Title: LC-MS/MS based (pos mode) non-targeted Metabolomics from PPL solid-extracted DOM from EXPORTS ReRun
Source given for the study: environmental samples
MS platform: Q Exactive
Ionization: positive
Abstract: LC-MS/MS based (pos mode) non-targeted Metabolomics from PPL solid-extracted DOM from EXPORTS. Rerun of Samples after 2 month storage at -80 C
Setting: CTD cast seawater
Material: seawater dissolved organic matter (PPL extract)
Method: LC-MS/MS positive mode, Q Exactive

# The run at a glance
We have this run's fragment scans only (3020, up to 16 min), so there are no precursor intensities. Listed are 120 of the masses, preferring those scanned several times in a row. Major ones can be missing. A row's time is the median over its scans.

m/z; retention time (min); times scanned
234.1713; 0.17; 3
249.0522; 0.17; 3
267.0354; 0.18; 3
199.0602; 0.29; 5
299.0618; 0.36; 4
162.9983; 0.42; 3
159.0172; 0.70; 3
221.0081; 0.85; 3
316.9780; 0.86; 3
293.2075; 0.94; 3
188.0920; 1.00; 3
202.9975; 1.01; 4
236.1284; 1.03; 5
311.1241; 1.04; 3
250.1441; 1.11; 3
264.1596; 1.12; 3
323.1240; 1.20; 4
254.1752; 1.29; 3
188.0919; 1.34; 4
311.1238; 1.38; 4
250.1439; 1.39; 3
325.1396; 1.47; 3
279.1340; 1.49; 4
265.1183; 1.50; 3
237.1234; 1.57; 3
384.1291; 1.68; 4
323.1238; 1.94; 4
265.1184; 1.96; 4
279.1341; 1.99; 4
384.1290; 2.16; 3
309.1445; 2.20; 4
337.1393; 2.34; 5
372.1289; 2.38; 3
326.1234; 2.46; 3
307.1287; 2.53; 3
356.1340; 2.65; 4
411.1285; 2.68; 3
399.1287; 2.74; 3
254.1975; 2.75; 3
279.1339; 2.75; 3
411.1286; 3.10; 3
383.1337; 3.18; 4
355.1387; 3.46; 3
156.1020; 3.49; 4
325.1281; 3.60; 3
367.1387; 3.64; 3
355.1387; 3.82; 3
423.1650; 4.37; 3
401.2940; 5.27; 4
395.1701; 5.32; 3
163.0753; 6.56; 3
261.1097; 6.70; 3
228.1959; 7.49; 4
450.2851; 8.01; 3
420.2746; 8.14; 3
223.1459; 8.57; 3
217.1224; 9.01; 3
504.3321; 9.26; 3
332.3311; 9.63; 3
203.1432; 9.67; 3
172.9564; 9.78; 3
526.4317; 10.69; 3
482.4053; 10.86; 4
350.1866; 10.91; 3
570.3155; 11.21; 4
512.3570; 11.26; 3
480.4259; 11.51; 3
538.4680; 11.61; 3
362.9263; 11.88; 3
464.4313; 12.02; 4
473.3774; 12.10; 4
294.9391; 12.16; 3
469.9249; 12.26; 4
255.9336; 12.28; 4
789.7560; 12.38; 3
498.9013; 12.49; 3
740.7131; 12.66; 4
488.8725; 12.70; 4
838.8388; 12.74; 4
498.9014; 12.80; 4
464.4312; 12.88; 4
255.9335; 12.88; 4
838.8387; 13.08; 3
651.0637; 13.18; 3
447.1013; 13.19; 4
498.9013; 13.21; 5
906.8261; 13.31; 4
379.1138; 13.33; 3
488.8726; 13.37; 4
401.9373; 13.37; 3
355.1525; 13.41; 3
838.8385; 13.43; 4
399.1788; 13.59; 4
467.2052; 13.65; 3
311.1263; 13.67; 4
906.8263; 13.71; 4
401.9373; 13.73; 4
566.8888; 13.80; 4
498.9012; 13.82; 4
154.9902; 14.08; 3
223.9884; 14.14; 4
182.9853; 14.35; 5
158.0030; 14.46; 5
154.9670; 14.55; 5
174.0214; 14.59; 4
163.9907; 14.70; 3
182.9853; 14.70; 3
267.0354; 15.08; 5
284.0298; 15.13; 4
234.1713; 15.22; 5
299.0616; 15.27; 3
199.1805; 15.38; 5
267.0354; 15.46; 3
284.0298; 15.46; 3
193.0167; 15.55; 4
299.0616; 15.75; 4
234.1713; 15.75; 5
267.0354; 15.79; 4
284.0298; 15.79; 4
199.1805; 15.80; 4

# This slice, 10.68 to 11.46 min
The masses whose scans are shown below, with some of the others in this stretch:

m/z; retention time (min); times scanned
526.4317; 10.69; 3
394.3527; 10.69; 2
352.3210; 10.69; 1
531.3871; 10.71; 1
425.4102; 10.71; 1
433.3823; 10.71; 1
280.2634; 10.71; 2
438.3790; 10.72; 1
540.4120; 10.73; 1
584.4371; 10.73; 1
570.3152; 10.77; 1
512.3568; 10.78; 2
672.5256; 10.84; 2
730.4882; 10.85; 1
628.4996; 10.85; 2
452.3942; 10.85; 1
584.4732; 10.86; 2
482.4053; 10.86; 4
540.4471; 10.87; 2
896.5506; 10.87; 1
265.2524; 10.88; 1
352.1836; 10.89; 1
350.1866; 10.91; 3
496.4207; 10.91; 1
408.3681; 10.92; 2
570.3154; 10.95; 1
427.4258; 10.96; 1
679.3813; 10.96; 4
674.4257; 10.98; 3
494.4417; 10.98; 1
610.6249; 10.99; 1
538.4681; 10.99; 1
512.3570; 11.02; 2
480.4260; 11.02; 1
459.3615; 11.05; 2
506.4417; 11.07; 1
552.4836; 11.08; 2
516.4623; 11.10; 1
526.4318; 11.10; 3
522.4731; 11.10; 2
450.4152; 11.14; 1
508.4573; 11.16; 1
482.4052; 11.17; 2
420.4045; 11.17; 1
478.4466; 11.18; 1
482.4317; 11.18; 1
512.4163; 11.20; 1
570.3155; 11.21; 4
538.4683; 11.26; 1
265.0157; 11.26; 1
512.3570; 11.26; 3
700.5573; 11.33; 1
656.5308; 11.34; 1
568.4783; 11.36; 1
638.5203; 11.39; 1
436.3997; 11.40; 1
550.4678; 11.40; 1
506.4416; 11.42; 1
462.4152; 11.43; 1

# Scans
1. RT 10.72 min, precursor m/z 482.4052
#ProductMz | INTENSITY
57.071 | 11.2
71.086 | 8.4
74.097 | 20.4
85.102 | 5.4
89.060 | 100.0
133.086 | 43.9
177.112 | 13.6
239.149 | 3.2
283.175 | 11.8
Ion formula C25H56NO7+; adduct and structure open. Confidence 0.95. Likely class: Organooxygen compounds.
Peak formulas, by exact mass:
- 57.071 = C4H9+
- 71.086 = C5H11+
- 85.102 = C6H13+

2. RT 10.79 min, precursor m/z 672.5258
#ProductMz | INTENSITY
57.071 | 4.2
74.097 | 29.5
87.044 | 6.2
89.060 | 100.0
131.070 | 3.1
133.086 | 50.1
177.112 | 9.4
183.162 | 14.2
Best ion formula, uncertain: C34H74NO11+. Confidence 0.87. Likely class: Organooxygen compounds.
Peak formulas, by exact mass:
- 57.071 = C4H9+
- 87.044 = C4H7O2+
- 89.060 = C4H9O2+
- 133.086 = C6H13O3+
- 177.112 = C8H17O4+

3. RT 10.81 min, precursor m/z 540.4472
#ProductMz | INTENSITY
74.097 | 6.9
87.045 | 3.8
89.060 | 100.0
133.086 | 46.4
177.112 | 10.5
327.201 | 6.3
Tentatively CCCCCCCCCCCCCCOCCOCCOCCOCCOCCOCCOCCO or a related isomer (C28H58O8, [M+NH4]+). Confidence 0.60. Likely class: Organooxygen compounds.

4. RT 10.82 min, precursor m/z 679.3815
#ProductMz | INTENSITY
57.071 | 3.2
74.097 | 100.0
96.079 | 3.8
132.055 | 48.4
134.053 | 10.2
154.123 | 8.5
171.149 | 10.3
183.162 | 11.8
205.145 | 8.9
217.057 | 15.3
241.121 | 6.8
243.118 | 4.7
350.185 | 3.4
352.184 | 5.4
By mass alone: 171.149 C9H19N2O+, 154.123 C9H16NO+, 74.097 C4H12N+. No confident formula. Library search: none.

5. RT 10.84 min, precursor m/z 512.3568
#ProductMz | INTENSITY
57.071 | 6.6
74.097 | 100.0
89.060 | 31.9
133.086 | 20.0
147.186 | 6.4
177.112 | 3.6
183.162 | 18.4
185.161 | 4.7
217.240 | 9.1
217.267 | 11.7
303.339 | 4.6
By mass alone: 89.060 C4H9O2+, 74.097 C4H12N+. Formula candidates: C28H50NO7+ 0.16. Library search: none.

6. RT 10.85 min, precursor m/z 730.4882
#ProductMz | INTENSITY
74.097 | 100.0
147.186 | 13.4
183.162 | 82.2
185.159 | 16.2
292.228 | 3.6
By mass alone: 74.097 C4H12N+. Formula candidates: C42H68NO9+ 0.47. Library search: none.

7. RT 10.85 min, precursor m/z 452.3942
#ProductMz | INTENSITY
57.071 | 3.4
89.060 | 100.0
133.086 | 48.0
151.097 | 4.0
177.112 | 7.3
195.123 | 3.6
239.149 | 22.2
[M+NH4]+ of C24H50O6; probably CCCCCCCCCCCCCCOCCOCCOCCOCCOCCO or a near isomer. Confidence 0.75. Likely class: Organooxygen compounds.
Peak formulas, by exact mass:
- 239.149 = C10H23O6+

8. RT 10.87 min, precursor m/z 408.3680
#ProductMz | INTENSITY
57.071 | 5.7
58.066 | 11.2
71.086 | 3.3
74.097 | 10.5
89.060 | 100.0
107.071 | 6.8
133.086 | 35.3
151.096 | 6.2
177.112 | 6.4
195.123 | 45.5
Tentatively 2-[2-[2-(2-tetradecoxyethoxy)ethoxy]ethoxy]ethanol, CCCCCCCCCCCCCCOCCOCCOCCOCCO or a related isomer (C22H46O5, [M+NH4]+). Confidence 0.64. Likely class: Organooxygen compounds.
Peak formulas, by exact mass:
- 57.071 = C4H9+
- 107.071 = C4H11O3+
- 151.096 = C6H15O4+
- 195.123 = C8H19O5+

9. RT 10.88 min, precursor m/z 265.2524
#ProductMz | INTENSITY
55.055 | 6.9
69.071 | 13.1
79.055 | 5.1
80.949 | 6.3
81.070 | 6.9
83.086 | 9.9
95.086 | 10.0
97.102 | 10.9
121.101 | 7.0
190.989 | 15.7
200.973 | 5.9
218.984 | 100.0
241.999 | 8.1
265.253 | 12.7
Ion formula C18H33O+; adduct and structure open. Some main peaks are unassigned, so the spectrum may be mixed.

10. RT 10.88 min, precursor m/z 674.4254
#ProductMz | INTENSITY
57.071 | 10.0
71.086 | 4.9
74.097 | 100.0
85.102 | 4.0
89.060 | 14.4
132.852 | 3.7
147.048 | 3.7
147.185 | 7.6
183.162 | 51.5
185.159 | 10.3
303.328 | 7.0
By mass alone: 89.060 C4H9O2+, 74.097 C4H12N+. Formula candidates: C38H60NO9+ 0.14. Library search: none.

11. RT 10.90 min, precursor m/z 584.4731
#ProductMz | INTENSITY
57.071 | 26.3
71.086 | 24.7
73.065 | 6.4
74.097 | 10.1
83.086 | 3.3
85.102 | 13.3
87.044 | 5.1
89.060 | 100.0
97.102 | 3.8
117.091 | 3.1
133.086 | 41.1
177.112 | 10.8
Tentatively CCCCCCCCCCCCCCOCCOCCOCCOCCOCCOCCOCCOCCO or a related isomer (C30H62O9, [M+NH4]+). Confidence 0.60. Likely class: Organooxygen compounds.
Peak formulas, by exact mass:
- 57.071 = C4H9+
- 71.086 = C5H11+
- 73.065 = C4H9O+
- 85.102 = C6H13+
- 87.044 = C4H7O2+
- 89.060 = C4H9O2+
- 133.086 = C6H13O3+

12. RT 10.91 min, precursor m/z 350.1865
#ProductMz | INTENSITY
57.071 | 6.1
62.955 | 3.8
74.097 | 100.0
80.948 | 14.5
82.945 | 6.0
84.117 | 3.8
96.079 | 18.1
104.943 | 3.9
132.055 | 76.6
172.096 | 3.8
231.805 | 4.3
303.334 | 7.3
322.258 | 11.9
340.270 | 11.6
By mass alone: 74.097 C4H12N+, 57.071 C4H9+. No confident formula. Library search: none.

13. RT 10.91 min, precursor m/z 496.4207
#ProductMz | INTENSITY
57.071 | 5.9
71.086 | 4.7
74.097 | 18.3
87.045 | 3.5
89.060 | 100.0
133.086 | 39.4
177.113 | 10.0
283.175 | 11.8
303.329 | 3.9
Ion C26H58NO7+, likely [M+NH4]+ of C26H54O7; structure open. Confidence 0.94. Likely class: Organooxygen compounds.
Peak formulas, by exact mass:
- 57.071 = C4H9+
- 71.086 = C5H11+
- 283.175 = C12H27O7+

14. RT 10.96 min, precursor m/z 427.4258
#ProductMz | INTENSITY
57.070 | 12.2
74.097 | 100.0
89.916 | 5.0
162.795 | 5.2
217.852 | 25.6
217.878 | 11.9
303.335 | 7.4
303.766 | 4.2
By mass alone: 74.097 C4H12N+, 57.070 C4H9+. Formula candidates: C26H55N2O2+ 0.45. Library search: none.

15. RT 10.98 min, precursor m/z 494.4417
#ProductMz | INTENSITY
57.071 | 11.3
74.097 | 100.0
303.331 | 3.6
By mass alone: 74.097 C4H12N+, 57.071 C4H9+. No confident formula. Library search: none.

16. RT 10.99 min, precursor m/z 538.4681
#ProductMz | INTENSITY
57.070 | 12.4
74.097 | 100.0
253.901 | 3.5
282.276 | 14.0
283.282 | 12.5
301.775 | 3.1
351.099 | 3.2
Best ion formula, uncertain: C29H64NO7+. This scan alone may not settle the call. Confidence 0.78.
Peak formulas, by exact mass:
- 57.070 = C4H9+

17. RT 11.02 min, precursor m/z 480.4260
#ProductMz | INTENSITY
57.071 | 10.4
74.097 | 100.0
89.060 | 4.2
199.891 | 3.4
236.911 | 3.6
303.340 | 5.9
Best ion formula, uncertain: C26H58NO6+. Confidence 0.87. Likely class: Organooxygen compounds.
Peak formulas, by exact mass:
- 57.071 = C4H9+

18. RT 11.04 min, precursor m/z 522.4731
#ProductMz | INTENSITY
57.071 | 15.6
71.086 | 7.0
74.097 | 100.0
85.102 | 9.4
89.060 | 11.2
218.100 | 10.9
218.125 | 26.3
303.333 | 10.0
By mass alone: 89.060 C4H9O2+, 85.102 C6H13+, 74.097 C4H12N+, 57.071 C4H9+. No confident formula. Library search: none.

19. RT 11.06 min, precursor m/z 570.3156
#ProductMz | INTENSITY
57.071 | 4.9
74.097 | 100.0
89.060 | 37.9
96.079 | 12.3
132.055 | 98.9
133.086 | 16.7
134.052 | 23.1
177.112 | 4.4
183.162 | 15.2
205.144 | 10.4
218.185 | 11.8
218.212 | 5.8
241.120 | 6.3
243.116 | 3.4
By mass alone: 133.086 C6H13O3+, 89.060 C4H9O2+, 74.097 C4H12N+. No confident formula. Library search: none.

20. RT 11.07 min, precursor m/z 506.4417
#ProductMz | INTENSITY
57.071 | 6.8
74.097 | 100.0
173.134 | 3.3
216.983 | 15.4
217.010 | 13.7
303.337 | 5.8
By mass alone: 74.097 C4H12N+. Formula candidates: C28H60NO6+ 0.50. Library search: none.

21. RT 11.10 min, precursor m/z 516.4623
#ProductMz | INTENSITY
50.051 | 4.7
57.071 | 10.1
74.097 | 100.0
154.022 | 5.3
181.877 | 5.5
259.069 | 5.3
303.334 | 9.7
Best ion formula, uncertain: C30H62NO5+. This scan alone may not settle the call. Confidence 0.81.
Peak formulas, by exact mass:
- 57.071 = C4H9+
- 74.097 = C4H12N+

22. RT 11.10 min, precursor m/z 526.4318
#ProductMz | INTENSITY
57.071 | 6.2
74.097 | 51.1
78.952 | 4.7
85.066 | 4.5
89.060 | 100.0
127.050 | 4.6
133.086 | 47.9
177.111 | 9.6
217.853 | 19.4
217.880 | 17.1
Best ion formula, uncertain: C27H60NO8+. Confidence 0.62. Likely class: Organooxygen compounds.
Peak formulas, by exact mass:
- 57.071 = C4H9+
- 85.066 = C5H9O+

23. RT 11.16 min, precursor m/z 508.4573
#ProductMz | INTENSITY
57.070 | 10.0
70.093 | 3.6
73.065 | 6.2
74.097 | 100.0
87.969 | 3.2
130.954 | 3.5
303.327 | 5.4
By mass alone: 74.097 C4H12N+, 73.065 C4H9O+, 57.070 C4H9+. No confident formula. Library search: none.

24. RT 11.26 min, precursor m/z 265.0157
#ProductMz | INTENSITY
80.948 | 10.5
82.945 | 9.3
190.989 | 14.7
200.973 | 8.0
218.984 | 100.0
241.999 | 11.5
Reads as inorganic or metal-containing ion. Confidence 0.80.

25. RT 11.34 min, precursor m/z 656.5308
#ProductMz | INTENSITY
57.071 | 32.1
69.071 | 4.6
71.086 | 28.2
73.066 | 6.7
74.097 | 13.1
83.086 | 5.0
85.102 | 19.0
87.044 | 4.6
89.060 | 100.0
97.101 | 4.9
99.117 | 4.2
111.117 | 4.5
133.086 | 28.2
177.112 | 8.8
[M+NH4]+ of C34H70O10; probably CCCCCCCCCCCCCCCCOCCOCCOCCOCCOCCOCCOCCOCCOCCO or a near isomer. Confidence 0.71. Likely class: Organooxygen compounds.
Peak formulas, by exact mass:
- 57.071 = C4H9+
- 69.071 = C5H9+
- 71.086 = C5H11+
- 73.066 = C4H9O+
- 83.086 = C6H11+
- 85.102 = C6H13+
- 87.044 = C4H7O2+
- 97.101 = C7H13+
- 99.117 = C7H15+
- 111.117 = C8H15+

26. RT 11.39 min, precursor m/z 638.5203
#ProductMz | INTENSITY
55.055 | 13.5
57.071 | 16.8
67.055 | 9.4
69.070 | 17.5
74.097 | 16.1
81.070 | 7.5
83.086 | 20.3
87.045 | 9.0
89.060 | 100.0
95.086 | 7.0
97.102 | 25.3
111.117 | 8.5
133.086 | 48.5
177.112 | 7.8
Tentatively CCCCCCCCC=CCCCCCCCCOCCOCCOCCOCCOCCOCCOCCOCCO or a related isomer (C34H68O9, [M+NH4]+). Confidence 0.51. Likely class: Organooxygen compounds.
Peak formulas, by exact mass:
- 55.055 = C4H7+
- 57.071 = C4H9+
- 67.055 = C5H7+
- 69.070 = C5H9+
- 81.070 = C6H9+
- 83.086 = C6H11+
- 87.045 = C4H7O2+
- 95.086 = C7H11+
- 97.102 = C7H13+
- 111.117 = C8H15+

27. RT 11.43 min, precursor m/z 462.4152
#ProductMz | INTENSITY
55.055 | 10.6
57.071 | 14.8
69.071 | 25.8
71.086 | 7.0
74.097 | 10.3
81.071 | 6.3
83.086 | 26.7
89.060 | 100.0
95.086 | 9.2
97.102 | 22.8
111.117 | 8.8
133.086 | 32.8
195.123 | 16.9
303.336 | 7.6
Tentatively 2-[2-[2-(2-octadec-9-enoxyethoxy)ethoxy]ethoxy]ethanol, CCCCCCCCC=CCCCCCCCCOCCOCCOCCOCCO or a related isomer (C26H52O5, [M+NH4]+). Confidence 0.63. Likely class: Organooxygen compounds.
Peak formulas, by exact mass:
- 55.055 = C4H7+
- 57.071 = C4H9+
- 69.071 = C5H9+
- 71.086 = C5H11+
- 81.071 = C6H9+
- 83.086 = C6H11+
- 95.086 = C7H11+
- 97.102 = C7H13+
- 111.117 = C8H15+
- 195.123 = C8H19O5+

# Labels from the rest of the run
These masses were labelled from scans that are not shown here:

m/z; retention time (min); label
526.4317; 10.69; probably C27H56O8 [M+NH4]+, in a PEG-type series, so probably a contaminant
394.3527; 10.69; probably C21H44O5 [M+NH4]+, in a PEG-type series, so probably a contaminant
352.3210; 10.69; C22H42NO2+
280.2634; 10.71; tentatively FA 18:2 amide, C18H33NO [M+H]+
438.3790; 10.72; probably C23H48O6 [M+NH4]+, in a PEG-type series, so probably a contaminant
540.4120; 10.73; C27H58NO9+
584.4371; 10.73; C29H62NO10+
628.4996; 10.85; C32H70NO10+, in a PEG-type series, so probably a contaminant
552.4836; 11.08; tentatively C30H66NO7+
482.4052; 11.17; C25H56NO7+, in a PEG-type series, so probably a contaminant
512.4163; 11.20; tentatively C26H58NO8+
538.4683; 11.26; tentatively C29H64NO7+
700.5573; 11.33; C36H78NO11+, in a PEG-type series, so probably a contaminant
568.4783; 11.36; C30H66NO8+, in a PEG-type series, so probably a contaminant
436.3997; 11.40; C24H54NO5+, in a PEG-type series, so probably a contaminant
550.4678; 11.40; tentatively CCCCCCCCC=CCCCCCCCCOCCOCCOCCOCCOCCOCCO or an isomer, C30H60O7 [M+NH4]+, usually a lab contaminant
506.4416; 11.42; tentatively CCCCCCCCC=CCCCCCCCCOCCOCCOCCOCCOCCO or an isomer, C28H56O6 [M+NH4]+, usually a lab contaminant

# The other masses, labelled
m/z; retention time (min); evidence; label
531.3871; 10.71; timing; probably [M+Na]+ of the molecule that gives 526.4317 (C27H56O8), in a PEG-type series, so probably a contaminant
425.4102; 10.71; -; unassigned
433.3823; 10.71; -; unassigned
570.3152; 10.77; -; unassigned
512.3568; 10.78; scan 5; unassigned
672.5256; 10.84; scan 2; tentatively C34H74NO11+, in a PEG-type series, so probably a contaminant
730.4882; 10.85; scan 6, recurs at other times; unassigned (perhaps background, or a peak's tail)
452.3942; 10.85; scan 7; likely CCCCCCCCCCCCCCOCCOCCOCCOCCOCCO or an isomer, C24H50O6 [M+NH4]+, usually a lab contaminant
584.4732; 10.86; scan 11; tentatively CCCCCCCCCCCCCCOCCOCCOCCOCCOCCOCCOCCOCCO or an isomer, C30H62O9 [M+NH4]+, usually a lab contaminant
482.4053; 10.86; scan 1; C25H56NO7+, in a PEG-type series, so probably a contaminant
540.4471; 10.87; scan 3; tentatively CCCCCCCCCCCCCCOCCOCCOCCOCCOCCOCCOCCO or an isomer, C28H58O8 [M+NH4]+, usually a lab contaminant
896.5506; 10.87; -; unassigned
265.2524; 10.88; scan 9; probably C18H33O+ (the spectrum may be mixed)
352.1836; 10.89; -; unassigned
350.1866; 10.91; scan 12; unassigned
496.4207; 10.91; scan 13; probably C26H54O7 [M+NH4]+, in a PEG-type series, so probably a contaminant
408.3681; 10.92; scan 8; tentatively 2-[2-[2-(2-tetradecoxyethoxy)ethoxy]ethoxy]ethanol or an isomer, C22H46O5 [M+NH4]+, usually a lab contaminant
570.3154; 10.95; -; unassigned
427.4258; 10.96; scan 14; unassigned
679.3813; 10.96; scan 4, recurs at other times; unassigned (perhaps background, or a peak's tail)
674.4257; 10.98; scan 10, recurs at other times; unassigned (perhaps background, or a peak's tail)
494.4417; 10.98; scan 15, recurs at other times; unassigned (perhaps background, or a peak's tail)
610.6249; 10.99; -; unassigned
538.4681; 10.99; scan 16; tentatively C29H64NO7+
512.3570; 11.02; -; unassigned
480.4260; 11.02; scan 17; tentatively C26H58NO6+, in a PEG-type series, so probably a contaminant
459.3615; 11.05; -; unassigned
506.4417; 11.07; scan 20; unassigned
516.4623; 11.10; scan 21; tentatively C30H62NO5+
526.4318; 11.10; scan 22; tentatively C27H60NO8+, in a PEG-type series, so probably a contaminant
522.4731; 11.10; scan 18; unassigned
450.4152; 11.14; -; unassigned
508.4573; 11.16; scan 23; unassigned
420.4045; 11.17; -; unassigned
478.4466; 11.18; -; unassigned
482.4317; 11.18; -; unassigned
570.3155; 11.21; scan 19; unassigned
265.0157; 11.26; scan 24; probably an inorganic or metal-containing ion
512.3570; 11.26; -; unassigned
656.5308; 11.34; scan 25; likely CCCCCCCCCCCCCCCCOCCOCCOCCOCCOCCOCCOCCOCCOCCO or an isomer, C34H70O10 [M+NH4]+, usually a lab contaminant
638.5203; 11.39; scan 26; tentatively CCCCCCCCC=CCCCCCCCCOCCOCCOCCOCCOCCOCCOCCOCCO or an isomer, C34H68O9 [M+NH4]+, usually a lab contaminant
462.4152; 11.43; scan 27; tentatively 2-[2-[2-(2-octadec-9-enoxyethoxy)ethoxy]ethoxy]ethanol or an isomer, C26H52O5 [M+NH4]+, usually a lab contaminant

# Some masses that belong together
- At 10.69 min, 2 masses probably come from one molecule, C27H56O8, in a PEG-type series, so probably a contaminant: 526.4317 [M+NH4]+ and 531.3871 [M+Na]+.